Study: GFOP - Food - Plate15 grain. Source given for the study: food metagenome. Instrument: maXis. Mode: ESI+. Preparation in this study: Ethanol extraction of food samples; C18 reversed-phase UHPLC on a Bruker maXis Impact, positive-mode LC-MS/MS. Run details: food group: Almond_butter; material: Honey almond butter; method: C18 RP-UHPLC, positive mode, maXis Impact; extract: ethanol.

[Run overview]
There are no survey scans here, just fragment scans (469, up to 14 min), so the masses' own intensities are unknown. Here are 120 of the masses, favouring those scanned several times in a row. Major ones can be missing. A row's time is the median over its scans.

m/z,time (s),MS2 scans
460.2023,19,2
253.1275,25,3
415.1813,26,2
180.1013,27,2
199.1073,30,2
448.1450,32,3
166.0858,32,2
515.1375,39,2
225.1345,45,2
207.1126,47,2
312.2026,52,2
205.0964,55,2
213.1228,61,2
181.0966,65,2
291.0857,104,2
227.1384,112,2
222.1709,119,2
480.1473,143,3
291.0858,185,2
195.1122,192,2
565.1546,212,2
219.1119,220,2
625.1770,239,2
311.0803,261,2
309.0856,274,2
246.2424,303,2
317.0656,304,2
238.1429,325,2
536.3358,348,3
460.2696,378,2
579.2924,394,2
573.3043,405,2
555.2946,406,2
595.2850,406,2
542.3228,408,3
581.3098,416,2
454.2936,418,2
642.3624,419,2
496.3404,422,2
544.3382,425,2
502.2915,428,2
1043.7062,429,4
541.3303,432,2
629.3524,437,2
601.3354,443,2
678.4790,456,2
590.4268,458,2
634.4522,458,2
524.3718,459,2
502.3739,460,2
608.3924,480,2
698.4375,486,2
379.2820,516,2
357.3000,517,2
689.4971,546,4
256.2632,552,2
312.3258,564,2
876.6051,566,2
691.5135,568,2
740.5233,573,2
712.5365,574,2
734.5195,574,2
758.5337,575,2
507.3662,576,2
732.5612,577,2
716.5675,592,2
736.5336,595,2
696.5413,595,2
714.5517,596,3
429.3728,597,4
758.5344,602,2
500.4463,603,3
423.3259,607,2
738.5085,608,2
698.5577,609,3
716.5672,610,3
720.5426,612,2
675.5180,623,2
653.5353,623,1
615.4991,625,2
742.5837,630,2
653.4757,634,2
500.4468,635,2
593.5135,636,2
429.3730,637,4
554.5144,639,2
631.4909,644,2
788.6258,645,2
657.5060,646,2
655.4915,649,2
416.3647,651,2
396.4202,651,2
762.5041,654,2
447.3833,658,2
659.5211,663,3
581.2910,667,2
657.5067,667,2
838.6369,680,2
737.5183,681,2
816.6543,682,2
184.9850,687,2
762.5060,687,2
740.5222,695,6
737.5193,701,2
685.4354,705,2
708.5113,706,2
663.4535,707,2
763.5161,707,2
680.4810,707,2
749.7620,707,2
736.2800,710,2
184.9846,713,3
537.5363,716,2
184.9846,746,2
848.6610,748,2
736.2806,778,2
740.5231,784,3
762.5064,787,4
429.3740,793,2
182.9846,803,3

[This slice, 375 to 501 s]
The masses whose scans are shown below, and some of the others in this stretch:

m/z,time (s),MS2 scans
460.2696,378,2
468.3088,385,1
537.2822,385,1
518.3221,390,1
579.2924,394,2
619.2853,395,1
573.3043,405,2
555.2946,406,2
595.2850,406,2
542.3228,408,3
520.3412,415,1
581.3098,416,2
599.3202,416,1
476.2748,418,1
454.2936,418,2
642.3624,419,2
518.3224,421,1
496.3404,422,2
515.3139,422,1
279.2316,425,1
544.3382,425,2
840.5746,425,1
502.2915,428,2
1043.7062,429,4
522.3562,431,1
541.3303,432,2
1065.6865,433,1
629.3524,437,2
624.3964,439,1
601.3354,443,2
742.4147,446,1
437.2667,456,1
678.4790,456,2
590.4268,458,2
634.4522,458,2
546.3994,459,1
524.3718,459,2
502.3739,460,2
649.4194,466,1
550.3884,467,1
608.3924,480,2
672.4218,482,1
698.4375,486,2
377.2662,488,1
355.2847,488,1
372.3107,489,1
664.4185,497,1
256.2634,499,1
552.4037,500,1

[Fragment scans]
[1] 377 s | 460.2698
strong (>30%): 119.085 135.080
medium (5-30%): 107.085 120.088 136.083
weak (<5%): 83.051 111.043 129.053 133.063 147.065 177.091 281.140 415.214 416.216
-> Small ions: 119.085 C9H11+, 107.085 C8H11+. No formula scored well. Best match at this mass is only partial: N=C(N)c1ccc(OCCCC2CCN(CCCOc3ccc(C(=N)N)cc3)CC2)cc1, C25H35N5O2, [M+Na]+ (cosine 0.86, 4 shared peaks).

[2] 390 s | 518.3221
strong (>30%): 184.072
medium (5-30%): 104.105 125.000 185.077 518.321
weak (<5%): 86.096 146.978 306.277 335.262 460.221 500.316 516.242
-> Ion C26H49NO7P+, likely [M+H]+ of C26H48NO7P; structure open. Class: Glycerophospholipids.
Annotated peaks:
518.321 = C26H49NO7P+ (precursor)
184.072 = C5H15NO4P+
125.000 = C2H6O4P+

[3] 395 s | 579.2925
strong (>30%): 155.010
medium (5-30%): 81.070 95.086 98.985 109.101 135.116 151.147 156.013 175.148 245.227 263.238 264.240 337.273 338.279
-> Best ion formula, uncertain: C27H48O11P+. Class: Glycerophospholipids.
Annotated peaks:
337.273 = C21H37O3+
263.238 = C18H31O+
245.227 = C18H29+
175.148 = C13H19+
155.010 = C3H8O5P+
151.147 = C11H19+
135.116 = C10H15+
109.101 = C8H13+
98.985 = H4O4P+
95.086 = C7H11+
81.070 = C6H9+

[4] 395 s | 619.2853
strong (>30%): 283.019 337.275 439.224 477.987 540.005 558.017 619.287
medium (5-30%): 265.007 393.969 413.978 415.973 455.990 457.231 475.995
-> Ion formula C27H49NaO12P+; adduct and structure open.

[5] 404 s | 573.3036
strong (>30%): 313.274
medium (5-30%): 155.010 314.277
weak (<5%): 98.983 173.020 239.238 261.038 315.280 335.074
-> Likely the lipid LPI 16:0 (C25H49O12P, [M+H]+).
Annotated peaks:
313.274 = C19H37O3+
155.010 = C3H8O5P+

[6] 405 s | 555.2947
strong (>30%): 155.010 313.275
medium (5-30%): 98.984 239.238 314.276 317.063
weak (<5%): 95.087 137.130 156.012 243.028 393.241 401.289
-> Likely the lipid LPI 16:0 (C25H49O12P, [M+H-H2O]+).
Annotated peaks:
393.241 = C19H38O6P+
317.063 = C9H18O10P+
313.275 = C19H37O3+
239.238 = C16H31O+
155.010 = C3H8O5P+
98.984 = H4O4P+

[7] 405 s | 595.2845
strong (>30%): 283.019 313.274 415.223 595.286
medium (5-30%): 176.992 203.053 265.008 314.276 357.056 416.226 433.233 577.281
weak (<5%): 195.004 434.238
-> Comes out with scan 5, and together they fit one molecule, C25H49O12P, as [M+H]+ there and [M+Na]+ here. Likely the lipid LPI 16:0 (C25H49O12P, [M+Na]+).
Annotated peaks:
595.286 = C25H49NaO12P+ (precursor)
415.223 = C19H37NaO6P+
313.274 = C19H37O3+
176.992 = C3H7NaO5P+

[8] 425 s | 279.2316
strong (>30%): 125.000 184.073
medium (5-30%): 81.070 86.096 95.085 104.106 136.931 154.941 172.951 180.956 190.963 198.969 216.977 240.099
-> Small ions: 95.085 C7H11+, 86.096 C5H12N+, 81.070 C6H9+. No formula scored well. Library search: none.

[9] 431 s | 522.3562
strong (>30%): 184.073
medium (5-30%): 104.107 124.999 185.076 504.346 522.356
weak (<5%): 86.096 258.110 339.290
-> lysophosphatidylcholine; LPC 18:1; C26H52NO7P; [M+H]+.
Annotated peaks:
522.356 = C26H53NO7P+ (precursor)
504.346 = C26H51NO6P+ loss of H2O
339.290 = C21H39O3+
184.073 = C5H15NO4P+
124.999 = C2H6O4P+
104.107 = C5H14NO+

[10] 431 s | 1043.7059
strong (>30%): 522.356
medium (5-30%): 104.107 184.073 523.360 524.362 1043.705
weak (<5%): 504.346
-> Appears at about the same time as scan 9, and together they fit one molecule, C26H52NO7P, as [M+H]+ there and [2M+H]+ here. That would make the ion C52H105N2O14P2+.

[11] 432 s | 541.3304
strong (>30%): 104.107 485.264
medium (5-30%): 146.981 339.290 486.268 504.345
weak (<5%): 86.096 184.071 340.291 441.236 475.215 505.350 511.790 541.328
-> Mass differences fit C4H8 to 485.264. Small ions: 104.107 C5H14NO+. Commonly read as 104.107 (choline), though other structures fit. No formula scored well. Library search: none.

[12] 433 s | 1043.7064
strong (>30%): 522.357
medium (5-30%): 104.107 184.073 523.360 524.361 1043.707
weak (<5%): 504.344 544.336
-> Comes out with scan 9, and together they fit one molecule, C26H52NO7P, as [M+H]+ there and [2M+H]+ here. The ion is then C52H105N2O14P2+.

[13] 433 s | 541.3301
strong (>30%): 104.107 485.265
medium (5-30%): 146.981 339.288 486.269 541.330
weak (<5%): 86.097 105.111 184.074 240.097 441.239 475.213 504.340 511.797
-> Mass differences fit C4H8 to 485.265. Small ions: 104.107 C5H14NO+. Commonly read as 104.107 (choline), though other structures fit. No formula scored well. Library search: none.

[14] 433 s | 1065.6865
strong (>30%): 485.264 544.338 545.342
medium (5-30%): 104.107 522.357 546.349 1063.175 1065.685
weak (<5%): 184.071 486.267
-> Elutes with scan 9, and the two masses fit one molecule, C26H52NO7P, as [M+H]+ there and [2M+Na]+ here. That would make the ion C52H104N2NaO14P2+.

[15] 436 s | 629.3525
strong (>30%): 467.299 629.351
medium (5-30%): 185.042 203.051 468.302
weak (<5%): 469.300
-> Ion C30H54NaO12+, likely [M+Na]+ of C30H54O12; structure open.
Annotated peaks:
629.351 = C30H54NaO12+ (precursor)
469.300 = C22H45O10+
203.051 = C6H12NaO6+
Ranked candidates for C30H54O12 [M+Na]+:
CCCCCCCCC=CCCCCCCCC(=O)OCC1OC(CO)(OC2OC(CO)C(O)C(O)C2O)C(O)C1O 12%
CCCCCCCCC=CCCCCCCCC(=O)OCC1OC(OC2OC(CO)C(O)C(O)C2O)C(O)C(O)C1O 6%
CCCCCCCCC=CCCCCCCCC(=O)OC1C(O)C(CO)OC1(CO)OC1OC(CO)C(O)C(O)C1O 6%
CCCCCCCCC=CCCCCCCCC(=O)OCC1OC(OC2(CO)OC(CO)C(O)C2O)C(O)C(O)C1O 6%
CCCCCCCCC=CCCCCCCCC(=O)OCC1(OC2OC(CO)C(O)C(O)C2O)OC(CO)C(O)C1O 4%
not listed 66%

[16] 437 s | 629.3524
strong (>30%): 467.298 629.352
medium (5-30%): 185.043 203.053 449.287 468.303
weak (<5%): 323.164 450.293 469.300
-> Ion C30H54NaO12+, likely [M+Na]+ of C30H54O12; structure open.
Annotated peaks:
629.352 = C30H54NaO12+ (precursor)
449.287 = C24H42NaO6+
Ranked candidates for C30H54O12 [M+Na]+:
CCCCCCCCC=CCCCCCCCC(=O)OCC1OC(CO)(OC2OC(CO)C(O)C(O)C2O)C(O)C1O 12%
CCCCCCCCC=CCCCCCCCC(=O)OCC1OC(OC2OC(CO)C(O)C(O)C2O)C(O)C(O)C1O 6%
CCCCCCCCC=CCCCCCCCC(=O)OC1C(O)C(CO)OC1(CO)OC1OC(CO)C(O)C(O)C1O 6%
CCCCCCCCC=CCCCCCCCC(=O)OCC1OC(OC2(CO)OC(CO)C(O)C2O)C(O)C(O)C1O 6%
CCCCCCCCC=CCCCCCCCC(=O)OCC1(OC2OC(CO)C(O)C(O)C2O)OC(CO)C(O)C1O 4%
not listed 66%

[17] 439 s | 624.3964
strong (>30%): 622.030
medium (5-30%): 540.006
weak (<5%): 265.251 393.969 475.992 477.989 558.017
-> Comes out with scan 15, and the two masses fit one molecule, C30H54O12, as [M+Na]+ there and [M+NH4]+ here. That would make the ion C30H58NO12+.

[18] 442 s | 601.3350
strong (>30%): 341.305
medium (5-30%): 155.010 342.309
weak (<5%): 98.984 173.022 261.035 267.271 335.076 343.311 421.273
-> Likely the lipid LPI 18:0 (C27H53O12P, [M+H]+).
Annotated peaks:
341.305 = C21H41O3+
155.010 = C3H8O5P+

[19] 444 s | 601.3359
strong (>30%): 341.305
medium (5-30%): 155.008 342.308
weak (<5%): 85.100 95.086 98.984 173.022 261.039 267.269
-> Likely the lipid LPI 18:0 (C27H53O12P, [M+H]+).
Annotated peaks:
341.305 = C21H41O3+
261.039 = C13H9O6+
155.008 = C3H8O5P+
98.984 = H4O4P+

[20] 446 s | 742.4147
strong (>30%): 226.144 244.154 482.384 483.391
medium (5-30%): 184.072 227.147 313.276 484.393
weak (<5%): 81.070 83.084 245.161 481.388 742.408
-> Candidate ion formulas, none certain: C39H61NNaO11+ 0.20; C41H60NO11+ 0.17. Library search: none.

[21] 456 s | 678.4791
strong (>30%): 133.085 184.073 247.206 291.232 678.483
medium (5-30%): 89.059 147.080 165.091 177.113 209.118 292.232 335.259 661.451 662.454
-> Mass differences fit NH3 to 661.451. Small ions: 89.059 C4H9O2+. Commonly read as 89.059 (polyethylene glycol unit), though other structures fit. No formula scored well. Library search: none.

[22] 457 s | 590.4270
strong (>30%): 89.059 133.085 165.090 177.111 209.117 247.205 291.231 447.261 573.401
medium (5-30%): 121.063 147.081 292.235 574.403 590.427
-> [M+NH4]+ of C31H56O9; a weak lead is CCCCCCCCCc1ccc(OCCOCCOCCOCCOCCOCCOCCOCCO)cc1 or something close to it. Class: Benzene and substituted derivatives.
Annotated peaks:
590.427 = C31H60NO9+ (precursor)
573.401 = C31H57O9+ loss of NH3
447.261 = C22H39O9+
291.231 = C19H31O2+
247.205 = C17H27O+
209.117 = C12H17O3+
165.090 = C10H13O2+
147.081 = C10H11O+
121.063 = C8H9O+
Ranked candidates for C31H56O9 [M+NH4]+:
CCCCCCC(C)(C)c1ccc(OCCOCCOCCOCCOCCOCCOCCOCCO)cc1 19%
CCCCCCCCCc1ccc(OCCOCCOCCOCCOCCOCCOCCOCCO)cc1 19%
not listed 62%

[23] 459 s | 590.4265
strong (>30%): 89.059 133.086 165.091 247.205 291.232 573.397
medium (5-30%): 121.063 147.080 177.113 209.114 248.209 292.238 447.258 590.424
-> [M+NH4]+ of C31H56O9; a weak lead is CCCCCCCCCc1ccc(OCCOCCOCCOCCOCCOCCOCCOCCO)cc1 or something close to it. Class: Benzene and substituted derivatives.
Annotated peaks:
590.424 = C31H60NO9+ (precursor)
573.397 = C31H57O9+ loss of NH3
447.258 = C22H39O9+
291.232 = C19H31O2+
247.205 = C17H27O+
165.091 = C10H13O2+
147.080 = C10H11O+
Ranked candidates for C31H56O9 [M+NH4]+:
CCCCCCC(C)(C)c1ccc(OCCOCCOCCOCCOCCOCCOCCOCCO)cc1 19%
CCCCCCCCCc1ccc(OCCOCCOCCOCCOCCOCCOCCOCCO)cc1 19%
not listed 62%

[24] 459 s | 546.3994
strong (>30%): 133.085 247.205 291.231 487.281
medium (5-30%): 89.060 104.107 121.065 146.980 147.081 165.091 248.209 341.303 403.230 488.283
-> Ion formula C29H56NO8+; adduct and structure open.
Annotated peaks:
403.230 = C20H35O8+
341.303 = C21H41O3+
291.231 = C19H31O2+
247.205 = C17H27O+
165.091 = C10H13O2+
147.081 = C10H11O+
121.065 = C8H9O+

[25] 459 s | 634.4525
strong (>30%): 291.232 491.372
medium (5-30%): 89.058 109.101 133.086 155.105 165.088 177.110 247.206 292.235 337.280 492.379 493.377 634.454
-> Likely Nonoxynol-9, CCCCCCCCCc1ccc(OCCOCCOCCOCCOCCOCCOCCOCCOCCO)cc1 (C33H60O10, [M+NH4]+). Class: Phenol ethers.
Annotated peaks:
634.454 = C33H64NO10+ (precursor)
491.372 = C30H51O5+
291.232 = C19H31O2+
247.206 = C17H27O+
177.110 = C8H17O4+
155.105 = C9H15O2+
133.086 = C6H13O3+
109.101 = C8H13+
89.058 = C4H9O2+
Ranked candidates for C33H60O10 [M+NH4]+:
Nonoxynol-9, CCCCCCCCCc1ccc(OCCOCCOCCOCCOCCOCCOCCOCCOCCO)cc1 84%
not listed 16%

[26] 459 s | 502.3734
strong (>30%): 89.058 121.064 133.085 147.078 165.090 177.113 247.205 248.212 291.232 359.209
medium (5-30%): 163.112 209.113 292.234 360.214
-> [M+NH4]+ of C27H48O7; a weak lead is CCCCCCCCCc1ccc(OCCOCCOCCOCCOCCOCCO)cc1 or something close to it. Class: Benzene and substituted derivatives.
Annotated peaks:
247.205 = C17H27O+
165.090 = C10H13O2+
163.112 = C11H15O+
121.064 = C8H9O+
Ranked candidates for C27H48O7 [M+NH4]+:
CCCCCCCCCc1ccc(OCCOCCOCCOCCOCCOCCO)cc1 37%
CCCCCCC(C)(C)c1ccc(OCCOCCOCCOCCOCCOCCO)cc1 29%
CCC(C)CCC(CC)c1ccc(OCCOCCOCCOCCOCCOCCO)cc1 4%
not listed 30%

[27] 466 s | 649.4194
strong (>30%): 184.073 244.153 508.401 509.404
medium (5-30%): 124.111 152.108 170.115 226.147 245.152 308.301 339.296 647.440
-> Mass differences fit C2H8NO4P to 508.401. Small ions: 152.108 C9H14NO+. No formula scored well. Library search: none.

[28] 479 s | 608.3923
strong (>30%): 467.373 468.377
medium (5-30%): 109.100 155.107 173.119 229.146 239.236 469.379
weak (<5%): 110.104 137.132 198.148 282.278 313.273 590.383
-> Likely the lipid PE 25:1;O (C30H58NO9P, [M+H]+).
Annotated peaks:
467.373 = C28H51O5+
313.273 = C19H37O3+
239.236 = C16H31O+
155.107 = C9H15O2+
109.100 = C8H13+

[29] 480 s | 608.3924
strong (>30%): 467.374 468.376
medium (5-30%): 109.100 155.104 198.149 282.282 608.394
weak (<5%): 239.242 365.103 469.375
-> Likely the lipid PE 25:1;O (C30H58NO9P, [M+H]+).
Annotated peaks:
608.394 = C30H59NO9P+ (precursor)
467.374 = C28H51O5+
198.149 = C11H20NO2+
109.100 = C8H13+

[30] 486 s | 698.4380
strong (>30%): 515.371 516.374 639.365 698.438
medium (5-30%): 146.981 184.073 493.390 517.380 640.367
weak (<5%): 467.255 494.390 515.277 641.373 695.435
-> Best ion formula, uncertain: C35H66NNaO9P+.
Annotated peaks:
698.438 = C35H66NNaO9P+ (precursor)
639.365 = C32H57NaO9P+ loss of C3H9N
146.981 = C2H5NaO4P+

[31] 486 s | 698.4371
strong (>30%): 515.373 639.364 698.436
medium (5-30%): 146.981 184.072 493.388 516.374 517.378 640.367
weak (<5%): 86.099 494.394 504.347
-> Best ion formula, uncertain: C35H66NNaO9P+.
Annotated peaks:
698.436 = C35H66NNaO9P+ (precursor)
639.364 = C32H57NaO9P+ loss of C3H9N
146.981 = C2H5NaO4P+

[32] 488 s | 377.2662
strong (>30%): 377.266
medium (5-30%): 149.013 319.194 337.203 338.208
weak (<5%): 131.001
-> Ion formula C21H38NaO4+; adduct and structure open. Another ion of the same compound would help confirm this.

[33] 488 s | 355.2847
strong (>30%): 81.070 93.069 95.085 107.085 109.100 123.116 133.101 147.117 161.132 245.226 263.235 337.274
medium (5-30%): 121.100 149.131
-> Ion C21H39O4+, likely [M+H]+ of C21H38O4; structure open.
Annotated peaks:
337.274 = C21H37O3+ loss of H2O
263.235 = C18H31O+ loss of C3H8O3
245.226 = C18H29+
161.132 = C12H17+
149.131 = C11H17+
147.117 = C11H15+
133.101 = C10H13+
123.116 = C9H15+
121.100 = C9H13+
109.100 = C8H13+
107.085 = C8H11+
95.085 = C7H11+
93.069 = C7H9+
81.070 = C6H9+

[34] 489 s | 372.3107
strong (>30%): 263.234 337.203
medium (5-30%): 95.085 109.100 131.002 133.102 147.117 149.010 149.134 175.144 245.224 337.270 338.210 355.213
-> Comes out with scan 33, and the two masses fit one molecule, C21H38O4, as [M+H]+ there and [M+NH4]+ here. The ion is then C21H42NO4+.

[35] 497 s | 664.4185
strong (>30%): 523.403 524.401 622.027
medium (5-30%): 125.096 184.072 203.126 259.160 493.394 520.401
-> Ion formula C33H63NO10P+; adduct and structure open.

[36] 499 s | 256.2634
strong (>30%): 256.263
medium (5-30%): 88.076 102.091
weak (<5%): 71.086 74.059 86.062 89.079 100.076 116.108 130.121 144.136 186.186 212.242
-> [M+H]+ of C16H33NO; probably Palmitamide, CCCCCCCCCCCCCCCC(N)=O or a near isomer. Class: Fatty Acyls.
Annotated peaks:
256.263 = C16H34NO+ (precursor)
186.186 = C11H24NO+ loss of C5H10
144.136 = C8H18NO+
130.121 = C7H16NO+
102.091 = C5H12NO+
100.076 = C5H10NO+
88.076 = C4H10NO+
74.059 = C3H8NO+
71.086 = C5H11+

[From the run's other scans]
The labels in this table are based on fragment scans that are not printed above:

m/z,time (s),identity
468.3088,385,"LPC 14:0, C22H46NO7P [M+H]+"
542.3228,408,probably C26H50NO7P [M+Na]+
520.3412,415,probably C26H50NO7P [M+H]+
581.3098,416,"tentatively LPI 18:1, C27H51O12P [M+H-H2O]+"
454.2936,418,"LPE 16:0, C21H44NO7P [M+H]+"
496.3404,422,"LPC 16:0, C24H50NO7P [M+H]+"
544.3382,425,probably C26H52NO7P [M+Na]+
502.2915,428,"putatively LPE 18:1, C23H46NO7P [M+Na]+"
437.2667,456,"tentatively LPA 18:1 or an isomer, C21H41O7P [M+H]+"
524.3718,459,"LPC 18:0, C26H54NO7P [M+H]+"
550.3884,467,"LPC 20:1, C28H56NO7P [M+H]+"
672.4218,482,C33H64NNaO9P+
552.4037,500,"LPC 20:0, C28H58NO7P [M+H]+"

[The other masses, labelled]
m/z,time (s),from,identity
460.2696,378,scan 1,unknown
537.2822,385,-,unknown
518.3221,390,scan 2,probably C26H48NO7P [M+H]+
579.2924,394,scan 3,tentatively C27H48O11P+
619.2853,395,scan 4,probably C27H49NaO12P+
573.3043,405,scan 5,"likely LPI 16:0, C25H49O12P [M+H]+"
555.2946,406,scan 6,"likely LPI 16:0, C25H49O12P [M+H-H2O]+"
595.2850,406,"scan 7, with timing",probably [M+Na]+ of the molecule that gives 573.3043 (likely LPI 16:0)
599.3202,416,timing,probably [M+H]+ of the molecule that gives 581.3098 (tentatively LPI 18:1)
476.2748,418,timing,probably [M+Na]+ of the molecule that gives 454.2936 (LPE 16:0)
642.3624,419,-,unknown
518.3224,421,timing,probably [M+Na]+ of the molecule that gives 496.3404 (LPC 16:0)
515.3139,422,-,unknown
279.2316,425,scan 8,unknown
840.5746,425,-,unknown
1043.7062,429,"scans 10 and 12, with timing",probably [2M+H]+ of the molecule that gives 522.3562 (LPC 18:1)
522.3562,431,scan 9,"LPC 18:1, C26H52NO7P [M+H]+"
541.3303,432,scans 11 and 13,unknown
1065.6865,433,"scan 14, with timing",probably [2M+Na]+ of the molecule that gives 522.3562 (LPC 18:1)
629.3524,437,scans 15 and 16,probably C30H54O12 [M+Na]+
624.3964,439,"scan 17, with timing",probably [M+NH4]+ of the molecule that gives 629.3524 (C30H54O12)
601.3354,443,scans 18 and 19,"likely LPI 18:0, C27H53O12P [M+H]+"
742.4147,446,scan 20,unknown
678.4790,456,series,"likely an ethoxylated polymer, in a series with steps of C2H4O"
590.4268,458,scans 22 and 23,"tentatively CCCCCCCCCc1ccc(OCCOCCOCCOCCOCCOCCOCCOCCO)cc1 or an isomer, C31H56O9 [M+NH4]+, usually a lab contaminant"
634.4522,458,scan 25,"likely Nonoxynol-9, C33H60O10 [M+NH4]+, usually a lab contaminant"
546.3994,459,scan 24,"C29H56NO8+, in a PEG-type series, so probably a contaminant"
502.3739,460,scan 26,"tentatively CCCCCCCCCc1ccc(OCCOCCOCCOCCOCCOCCO)cc1 or an isomer, C27H48O7 [M+NH4]+, usually a lab contaminant"
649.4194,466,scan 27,unknown
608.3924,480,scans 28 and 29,"likely PE 25:1;O, C30H58NO9P [M+H]+"
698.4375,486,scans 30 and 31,tentatively C35H66NNaO9P+
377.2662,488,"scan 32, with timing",probably [M+Na]+ of the molecule that gives 355.2847 (C21H38O4)
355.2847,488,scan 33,probably C21H38O4 [M+H]+
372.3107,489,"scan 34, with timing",probably [M+NH4]+ of the molecule that gives 355.2847 (C21H38O4)
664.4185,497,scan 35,probably C33H63NO10P+
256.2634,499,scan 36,"likely Palmitamide or an isomer, C16H33NO [M+H]+, usually a lab contaminant"

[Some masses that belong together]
- At 405 s, 2 masses probably come from one molecule, likely LPI 16:0 (C25H49O12P): 573.3043 [M+H]+ and 595.2850 [M+Na]+.
- At 416 s, 2 masses probably come from one molecule, tentatively LPI 18:1 (C27H51O12P): 581.3098 [M+H-H2O]+ and 599.3202 [M+H]+.
- At 418 s, 2 masses probably come from one molecule, LPE 16:0 (C21H44NO7P): 454.2936 [M+H]+ and 476.2748 [M+Na]+.
- At 422 s, 2 masses probably come from one molecule, LPC 16:0 (C24H50NO7P): 496.3404 [M+H]+ and 518.3224 [M+Na]+.
- At 431 s, 3 masses probably come from one molecule, LPC 18:1 (C26H52NO7P): 522.3562 [M+H]+, 1043.7062 [2M+H]+ and 1065.6865 [2M+Na]+.
- At 437 s, 2 masses probably come from one molecule, C30H54O12: 629.3524 [M+Na]+ and 624.3964 [M+NH4]+.
- At 488 s, 3 masses probably come from one molecule, C21H38O4: 355.2847 [M+H]+, 377.2662 [M+Na]+ and 372.3107 [M+NH4]+.